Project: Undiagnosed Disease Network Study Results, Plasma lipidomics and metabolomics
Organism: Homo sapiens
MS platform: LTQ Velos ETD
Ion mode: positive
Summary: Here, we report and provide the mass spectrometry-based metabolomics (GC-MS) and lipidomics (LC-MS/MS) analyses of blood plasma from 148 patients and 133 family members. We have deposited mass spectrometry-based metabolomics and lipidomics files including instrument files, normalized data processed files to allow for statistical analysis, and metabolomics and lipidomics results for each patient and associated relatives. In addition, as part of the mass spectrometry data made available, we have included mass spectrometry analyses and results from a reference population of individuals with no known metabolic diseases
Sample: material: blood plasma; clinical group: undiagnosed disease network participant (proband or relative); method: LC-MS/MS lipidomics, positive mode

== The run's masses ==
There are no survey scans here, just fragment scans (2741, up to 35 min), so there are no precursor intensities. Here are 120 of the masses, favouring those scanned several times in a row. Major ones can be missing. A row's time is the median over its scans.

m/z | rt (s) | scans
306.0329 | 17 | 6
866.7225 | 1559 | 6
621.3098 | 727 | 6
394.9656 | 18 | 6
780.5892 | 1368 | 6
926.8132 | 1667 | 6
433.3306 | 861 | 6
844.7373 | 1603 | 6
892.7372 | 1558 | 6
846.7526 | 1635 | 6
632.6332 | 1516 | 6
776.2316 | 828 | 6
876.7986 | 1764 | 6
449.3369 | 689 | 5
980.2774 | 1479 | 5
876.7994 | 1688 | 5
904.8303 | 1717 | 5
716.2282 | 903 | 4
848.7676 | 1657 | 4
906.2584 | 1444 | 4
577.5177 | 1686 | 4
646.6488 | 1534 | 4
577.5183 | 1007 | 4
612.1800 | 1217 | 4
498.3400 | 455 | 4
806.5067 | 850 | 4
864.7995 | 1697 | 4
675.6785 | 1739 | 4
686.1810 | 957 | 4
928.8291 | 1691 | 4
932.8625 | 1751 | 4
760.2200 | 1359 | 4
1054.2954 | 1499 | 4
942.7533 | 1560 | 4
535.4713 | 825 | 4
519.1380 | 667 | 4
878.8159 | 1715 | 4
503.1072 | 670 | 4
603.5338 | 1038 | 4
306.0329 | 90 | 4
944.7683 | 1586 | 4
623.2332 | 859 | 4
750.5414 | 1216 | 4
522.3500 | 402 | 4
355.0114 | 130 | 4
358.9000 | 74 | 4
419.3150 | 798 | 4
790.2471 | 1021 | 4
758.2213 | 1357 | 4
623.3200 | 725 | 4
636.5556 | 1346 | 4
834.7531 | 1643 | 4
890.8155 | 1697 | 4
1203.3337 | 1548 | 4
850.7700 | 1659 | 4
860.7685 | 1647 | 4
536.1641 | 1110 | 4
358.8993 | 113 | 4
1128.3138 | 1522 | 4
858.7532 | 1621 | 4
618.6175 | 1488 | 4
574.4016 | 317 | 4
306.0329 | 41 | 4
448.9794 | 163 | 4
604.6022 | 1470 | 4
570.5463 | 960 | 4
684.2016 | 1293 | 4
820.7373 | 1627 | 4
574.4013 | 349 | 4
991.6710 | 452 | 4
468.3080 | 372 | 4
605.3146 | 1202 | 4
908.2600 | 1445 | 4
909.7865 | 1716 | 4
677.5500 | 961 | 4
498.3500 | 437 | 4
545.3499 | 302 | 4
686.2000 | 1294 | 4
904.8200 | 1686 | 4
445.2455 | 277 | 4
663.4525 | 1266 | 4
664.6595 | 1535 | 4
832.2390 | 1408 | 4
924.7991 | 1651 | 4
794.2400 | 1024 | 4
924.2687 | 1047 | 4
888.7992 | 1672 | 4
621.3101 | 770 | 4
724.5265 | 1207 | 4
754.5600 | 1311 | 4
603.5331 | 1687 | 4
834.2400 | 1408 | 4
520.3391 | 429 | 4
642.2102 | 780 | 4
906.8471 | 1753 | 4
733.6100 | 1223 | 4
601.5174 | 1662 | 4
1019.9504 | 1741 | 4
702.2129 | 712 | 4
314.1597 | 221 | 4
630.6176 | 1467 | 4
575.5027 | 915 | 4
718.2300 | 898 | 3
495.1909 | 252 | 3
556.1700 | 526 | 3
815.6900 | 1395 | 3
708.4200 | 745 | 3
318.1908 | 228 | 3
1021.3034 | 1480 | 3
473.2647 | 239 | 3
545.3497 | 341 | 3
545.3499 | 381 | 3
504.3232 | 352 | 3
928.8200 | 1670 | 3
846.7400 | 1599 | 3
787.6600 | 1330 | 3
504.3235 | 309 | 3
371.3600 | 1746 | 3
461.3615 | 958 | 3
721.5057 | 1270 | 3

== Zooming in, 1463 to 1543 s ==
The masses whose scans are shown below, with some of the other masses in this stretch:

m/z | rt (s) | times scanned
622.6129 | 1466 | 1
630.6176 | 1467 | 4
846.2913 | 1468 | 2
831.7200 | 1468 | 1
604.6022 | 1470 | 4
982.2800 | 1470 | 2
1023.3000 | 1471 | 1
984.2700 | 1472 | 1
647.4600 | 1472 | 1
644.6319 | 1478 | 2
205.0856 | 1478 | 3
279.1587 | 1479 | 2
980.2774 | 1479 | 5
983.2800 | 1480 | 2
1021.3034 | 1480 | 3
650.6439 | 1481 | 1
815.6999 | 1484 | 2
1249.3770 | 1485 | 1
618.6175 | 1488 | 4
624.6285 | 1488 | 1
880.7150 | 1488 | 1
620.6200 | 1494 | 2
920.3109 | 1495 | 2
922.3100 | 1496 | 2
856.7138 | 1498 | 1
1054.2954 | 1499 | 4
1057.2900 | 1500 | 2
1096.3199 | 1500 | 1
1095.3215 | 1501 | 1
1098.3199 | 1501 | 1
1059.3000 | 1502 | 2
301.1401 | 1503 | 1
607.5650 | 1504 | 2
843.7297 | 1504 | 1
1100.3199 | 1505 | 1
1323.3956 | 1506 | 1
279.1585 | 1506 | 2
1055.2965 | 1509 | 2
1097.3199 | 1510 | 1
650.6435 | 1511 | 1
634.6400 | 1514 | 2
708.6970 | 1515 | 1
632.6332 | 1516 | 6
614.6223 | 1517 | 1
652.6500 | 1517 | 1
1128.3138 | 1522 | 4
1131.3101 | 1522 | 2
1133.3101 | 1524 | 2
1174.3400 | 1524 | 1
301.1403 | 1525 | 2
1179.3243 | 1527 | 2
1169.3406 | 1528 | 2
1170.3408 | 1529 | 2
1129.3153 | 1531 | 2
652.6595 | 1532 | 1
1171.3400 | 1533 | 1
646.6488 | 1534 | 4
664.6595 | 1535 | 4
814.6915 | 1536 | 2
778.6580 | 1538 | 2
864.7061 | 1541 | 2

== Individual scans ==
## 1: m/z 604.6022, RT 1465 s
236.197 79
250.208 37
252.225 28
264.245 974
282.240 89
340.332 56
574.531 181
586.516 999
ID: Ion formula C40H78NO2+; adduct and structure open. This scan alone may not settle the call. Much of the strong signal is not assigned to this ion.

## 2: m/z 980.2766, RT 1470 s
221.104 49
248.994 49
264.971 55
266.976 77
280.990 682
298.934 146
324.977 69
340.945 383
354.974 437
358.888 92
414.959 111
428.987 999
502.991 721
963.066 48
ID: Reads as siloxane background ion. This scan alone may not settle the call. Estimated probability 0.93.

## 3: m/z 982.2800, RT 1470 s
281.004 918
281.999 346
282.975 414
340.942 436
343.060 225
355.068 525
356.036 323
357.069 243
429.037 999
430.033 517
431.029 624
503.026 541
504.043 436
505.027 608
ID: Best ion formula, uncertain: C43H52NO25+. This scan alone may not settle the call. Estimated probability 0.73.

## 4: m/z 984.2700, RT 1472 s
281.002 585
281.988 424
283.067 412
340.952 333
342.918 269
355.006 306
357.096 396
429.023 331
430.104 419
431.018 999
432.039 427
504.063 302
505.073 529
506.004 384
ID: Reads as siloxane background ion. This scan alone may not settle the call. Estimated probability 0.88.

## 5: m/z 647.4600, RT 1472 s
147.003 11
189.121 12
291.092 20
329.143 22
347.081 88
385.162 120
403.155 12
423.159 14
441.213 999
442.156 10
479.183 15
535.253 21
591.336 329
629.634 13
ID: Best ion formula, uncertain: C42H64O3P+. This scan alone may not settle the call. Much of the strong signal is not assigned to this ion.

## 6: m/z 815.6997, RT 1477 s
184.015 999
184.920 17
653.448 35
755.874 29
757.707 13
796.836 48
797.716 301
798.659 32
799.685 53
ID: Best ion formula, uncertain: C47H96N2O6P+. Estimated probability 0.66.

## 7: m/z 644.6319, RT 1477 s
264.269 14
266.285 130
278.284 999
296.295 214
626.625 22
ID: Likely formula C43H83NO3 ([M+H-H2O]+, ion C43H82NO2+). Estimated probability 1.00. Class: Sphingolipids.

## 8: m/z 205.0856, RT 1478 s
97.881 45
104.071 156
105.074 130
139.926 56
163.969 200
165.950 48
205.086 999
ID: Best ion formula, uncertain: C12H13O3+. This scan alone may not settle the call.

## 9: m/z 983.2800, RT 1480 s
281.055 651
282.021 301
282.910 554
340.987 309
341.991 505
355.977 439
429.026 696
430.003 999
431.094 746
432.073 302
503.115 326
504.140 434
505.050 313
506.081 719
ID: Best ion formula, uncertain: C43H52NO25+. What was isolated is the M+1 isotope of that ion. Estimated probability 0.72.

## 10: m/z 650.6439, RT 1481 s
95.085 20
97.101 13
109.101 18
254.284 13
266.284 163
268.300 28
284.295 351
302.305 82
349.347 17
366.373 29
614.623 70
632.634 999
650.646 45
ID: Losses from the precursor: H2O to 632.634. A weak lead: Cer 42:1;O2, C42H83NO3, [M+H]+. Estimated probability 0.67.

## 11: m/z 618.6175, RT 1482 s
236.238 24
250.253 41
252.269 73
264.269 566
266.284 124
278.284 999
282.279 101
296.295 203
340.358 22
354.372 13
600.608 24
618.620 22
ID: Cer 41:1;O2, C41H81NO3, [M+H-H2O]+; ceramide by its class-specific fragments.

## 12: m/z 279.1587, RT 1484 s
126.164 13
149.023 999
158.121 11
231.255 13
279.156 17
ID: Likely formula C16H22O4 ([M+H]+, ion C16H23O4+). Estimated probability 0.81. Class: Benzene and substituted derivatives.
Ranked candidates for C16H22O4 [M+H]+: 27% Dibutyl phthalate, CCCCOC(=O)c1ccccc1C(=O)OCCCC | 7% Octyl hydrogen phthalate, CCCCCCCCOC(=O)c1ccccc1C(=O)O | 7% Diisobutyl phthalate, CC(C)COC(=O)c1ccccc1C(=O)OCC(C)C | 59% not listed

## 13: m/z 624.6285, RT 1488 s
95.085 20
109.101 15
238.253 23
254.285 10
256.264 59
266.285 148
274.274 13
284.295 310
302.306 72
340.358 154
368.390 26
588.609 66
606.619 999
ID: [M+H]+ of Cer 40:0;O2, C40H81NO3; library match, given at the level the spectrum supports. Class: ceramide.

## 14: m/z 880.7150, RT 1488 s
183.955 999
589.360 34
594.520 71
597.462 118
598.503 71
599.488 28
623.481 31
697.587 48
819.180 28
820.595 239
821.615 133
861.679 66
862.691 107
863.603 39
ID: Best ion formula, uncertain: C52H99NO7P+. This scan alone may not settle the call. Estimated probability 0.81.

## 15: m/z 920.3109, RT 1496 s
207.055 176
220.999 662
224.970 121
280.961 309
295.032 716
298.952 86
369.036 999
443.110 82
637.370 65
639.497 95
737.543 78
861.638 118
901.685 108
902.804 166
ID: Reads as siloxane background ion. This scan alone may not settle the call. Estimated probability 0.93.

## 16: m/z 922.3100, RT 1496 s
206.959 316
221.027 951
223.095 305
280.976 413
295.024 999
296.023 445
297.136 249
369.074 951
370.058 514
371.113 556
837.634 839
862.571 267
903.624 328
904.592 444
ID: Reads as siloxane background ion. This scan alone may not settle the call. Estimated probability 0.93.

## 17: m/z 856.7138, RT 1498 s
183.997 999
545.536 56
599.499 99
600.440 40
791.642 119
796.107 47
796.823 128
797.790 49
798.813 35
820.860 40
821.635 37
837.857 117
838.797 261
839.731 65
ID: Best ion formula, uncertain: C50H99NO7P+. This scan alone may not settle the call.

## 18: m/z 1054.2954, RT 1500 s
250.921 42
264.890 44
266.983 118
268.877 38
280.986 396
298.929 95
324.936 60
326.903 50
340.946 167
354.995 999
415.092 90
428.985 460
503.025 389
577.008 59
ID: Reads as siloxane background ion. This scan alone may not settle the call. Estimated probability 0.93.

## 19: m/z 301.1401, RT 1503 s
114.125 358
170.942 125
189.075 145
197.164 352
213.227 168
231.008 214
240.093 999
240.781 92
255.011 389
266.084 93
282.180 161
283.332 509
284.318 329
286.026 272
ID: Ion formula C16H22NaO4+; adduct and structure open. Another ion of the same compound would help confirm this. Much of the strong signal is not assigned to this ion.

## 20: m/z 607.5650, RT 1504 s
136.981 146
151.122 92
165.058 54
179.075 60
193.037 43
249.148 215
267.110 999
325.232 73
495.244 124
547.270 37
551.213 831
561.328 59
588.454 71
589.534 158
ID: Ion formula C39H75O4+; adduct and structure open. This scan alone may not settle the call. Much of the strong signal is not assigned to this ion.

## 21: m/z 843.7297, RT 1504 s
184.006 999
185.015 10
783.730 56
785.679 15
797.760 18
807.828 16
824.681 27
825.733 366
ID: Best ion formula, uncertain: C49H100N2O6P+. This scan alone may not settle the call.

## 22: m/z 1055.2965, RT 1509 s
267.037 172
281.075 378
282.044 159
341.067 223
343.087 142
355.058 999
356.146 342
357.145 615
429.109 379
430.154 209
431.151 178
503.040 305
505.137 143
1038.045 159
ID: Reads as siloxane background ion. This scan alone may not settle the call. Estimated probability 0.93.

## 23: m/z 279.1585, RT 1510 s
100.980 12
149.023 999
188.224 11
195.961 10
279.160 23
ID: Likely formula C16H22O4 ([M+H]+, ion C16H23O4+). Estimated probability 0.77. Class: Benzene and substituted derivatives.
Ranked candidates for C16H22O4 [M+H]+: 27% Dibutyl phthalate, CCCCOC(=O)c1ccccc1C(=O)OCCCC | 7% Diisobutyl phthalate, CC(C)COC(=O)c1ccccc1C(=O)OCC(C)C | 7% Octyl hydrogen phthalate, CCCCCCCCOC(=O)c1ccccc1C(=O)O | 59% not listed

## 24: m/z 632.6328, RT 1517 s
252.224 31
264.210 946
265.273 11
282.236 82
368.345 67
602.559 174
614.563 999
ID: Ion formula C42H82NO2+; adduct and structure open. This scan alone may not settle the call. Much of the strong signal is not assigned to this ion.

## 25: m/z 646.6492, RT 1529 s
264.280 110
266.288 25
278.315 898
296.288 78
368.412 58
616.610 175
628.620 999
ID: Ion formula C43H84NO2+; adduct and structure open. This scan alone may not settle the call.

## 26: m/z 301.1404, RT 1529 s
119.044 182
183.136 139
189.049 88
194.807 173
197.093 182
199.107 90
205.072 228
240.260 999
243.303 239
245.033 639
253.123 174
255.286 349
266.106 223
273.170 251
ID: Best ion formula, uncertain: C16H22NaO4+. This scan alone may not settle the call.

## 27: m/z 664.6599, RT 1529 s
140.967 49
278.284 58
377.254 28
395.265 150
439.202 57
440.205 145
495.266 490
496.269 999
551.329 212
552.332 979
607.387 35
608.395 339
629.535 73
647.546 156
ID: Best ion formula, uncertain: C43H86NO3+. Much of the strong signal is not assigned to this ion.

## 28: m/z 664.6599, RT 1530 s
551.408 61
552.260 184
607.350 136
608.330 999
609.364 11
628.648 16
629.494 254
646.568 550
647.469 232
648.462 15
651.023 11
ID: Best ion formula, uncertain: C43H86NO3+. This scan alone may not settle the call. Much of the strong signal is not assigned to this ion.

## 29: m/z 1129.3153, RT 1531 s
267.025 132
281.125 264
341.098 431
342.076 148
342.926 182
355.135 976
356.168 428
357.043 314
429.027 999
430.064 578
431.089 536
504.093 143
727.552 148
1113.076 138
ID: Reads as siloxane background ion. This scan alone may not settle the call. Estimated probability 0.93.

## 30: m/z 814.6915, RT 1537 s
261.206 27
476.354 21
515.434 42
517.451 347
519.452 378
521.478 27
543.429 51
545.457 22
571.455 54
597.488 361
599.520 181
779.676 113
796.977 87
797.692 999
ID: Best ion formula, uncertain: C51H92NO6+. Estimated probability 0.61.

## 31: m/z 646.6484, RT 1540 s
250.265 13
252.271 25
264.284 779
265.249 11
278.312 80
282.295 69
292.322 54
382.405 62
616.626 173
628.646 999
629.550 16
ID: Ion formula C43H84NO2+; adduct and structure open. This scan alone may not settle the call.

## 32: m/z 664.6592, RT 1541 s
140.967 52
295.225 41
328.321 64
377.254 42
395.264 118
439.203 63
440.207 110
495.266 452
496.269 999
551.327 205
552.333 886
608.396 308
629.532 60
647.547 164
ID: Best ion formula, uncertain: C43H86NO3+. Much of the strong signal is not assigned to this ion.

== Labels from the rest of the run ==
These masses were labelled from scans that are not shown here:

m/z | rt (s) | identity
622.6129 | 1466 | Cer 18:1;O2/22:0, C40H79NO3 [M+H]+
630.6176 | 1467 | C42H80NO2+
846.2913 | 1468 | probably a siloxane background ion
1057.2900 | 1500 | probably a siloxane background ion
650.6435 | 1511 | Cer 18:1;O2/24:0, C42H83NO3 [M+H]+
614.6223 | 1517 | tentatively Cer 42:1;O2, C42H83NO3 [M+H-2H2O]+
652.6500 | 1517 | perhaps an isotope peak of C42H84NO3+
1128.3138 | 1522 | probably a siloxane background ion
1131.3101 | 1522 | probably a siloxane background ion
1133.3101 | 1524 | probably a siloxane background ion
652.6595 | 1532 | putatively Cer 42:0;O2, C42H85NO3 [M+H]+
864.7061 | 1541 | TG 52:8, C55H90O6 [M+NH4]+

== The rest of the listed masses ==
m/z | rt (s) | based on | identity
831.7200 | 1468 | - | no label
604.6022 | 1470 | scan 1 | probably C40H78NO2+ (the spectrum may be mixed)
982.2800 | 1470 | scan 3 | tentatively C43H52NO25+
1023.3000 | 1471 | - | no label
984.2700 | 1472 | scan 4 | probably a siloxane background ion
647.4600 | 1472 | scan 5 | tentatively C42H64O3P+ (the spectrum may be mixed)
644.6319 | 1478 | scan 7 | probably C43H83NO3 [M+H-H2O]+
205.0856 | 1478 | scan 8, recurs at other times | tentatively C12H13O3+ (perhaps background, or a peak's tail)
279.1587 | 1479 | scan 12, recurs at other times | probably C16H22O4 [M+H]+ (perhaps background, or a peak's tail)
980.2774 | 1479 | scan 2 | probably a siloxane background ion
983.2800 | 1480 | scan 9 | perhaps an isotope peak of C43H52NO25+
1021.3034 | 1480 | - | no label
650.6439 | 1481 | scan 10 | tentatively Cer 42:1;O2, C42H83NO3 [M+H]+
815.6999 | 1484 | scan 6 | tentatively C47H96N2O6P+
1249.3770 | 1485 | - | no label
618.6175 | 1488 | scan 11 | Cer 41:1;O2, C41H81NO3 [M+H-H2O]+
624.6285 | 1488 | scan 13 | putatively Cer 40:0;O2, C40H81NO3 [M+H]+
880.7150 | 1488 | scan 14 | tentatively C52H99NO7P+
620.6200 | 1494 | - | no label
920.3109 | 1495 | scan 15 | probably a siloxane background ion
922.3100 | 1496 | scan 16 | probably a siloxane background ion
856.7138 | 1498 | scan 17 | tentatively C50H99NO7P+
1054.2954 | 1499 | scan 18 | probably a siloxane background ion
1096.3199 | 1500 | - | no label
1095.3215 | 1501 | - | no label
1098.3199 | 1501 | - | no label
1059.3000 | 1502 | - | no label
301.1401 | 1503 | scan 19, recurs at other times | probably C16H22NaO4+ (the spectrum may be mixed) (perhaps background, or a peak's tail)
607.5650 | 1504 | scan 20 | probably C39H75O4+ (the spectrum may be mixed)
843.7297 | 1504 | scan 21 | tentatively C49H100N2O6P+
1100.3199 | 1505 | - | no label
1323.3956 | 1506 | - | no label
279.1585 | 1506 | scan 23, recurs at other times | probably C16H22O4 [M+H]+ (perhaps background, or a peak's tail)
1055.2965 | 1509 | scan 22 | probably a siloxane background ion
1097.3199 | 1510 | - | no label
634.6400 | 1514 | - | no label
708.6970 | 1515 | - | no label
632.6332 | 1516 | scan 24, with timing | probably [M+H-H2O]+ of the molecule that gives 650.6435 (Cer 18:1;O2/24:0)
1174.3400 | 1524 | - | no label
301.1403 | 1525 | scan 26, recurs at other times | tentatively C16H22NaO4+ (perhaps background, or a peak's tail)
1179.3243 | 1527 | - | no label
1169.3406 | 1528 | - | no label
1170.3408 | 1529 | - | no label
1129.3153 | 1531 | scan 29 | probably a siloxane background ion
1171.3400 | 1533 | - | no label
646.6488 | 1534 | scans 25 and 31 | probably C43H84NO2+
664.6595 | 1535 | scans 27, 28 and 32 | tentatively C43H86NO3+ (the spectrum may be mixed)
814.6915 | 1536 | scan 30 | tentatively C51H92NO6+
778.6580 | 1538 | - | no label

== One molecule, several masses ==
- At 1511 s, 2 masses probably come from one molecule, Cer 18:1;O2/24:0 (C42H83NO3): 650.6435 [M+H]+ and 632.6332 [M+H-H2O]+.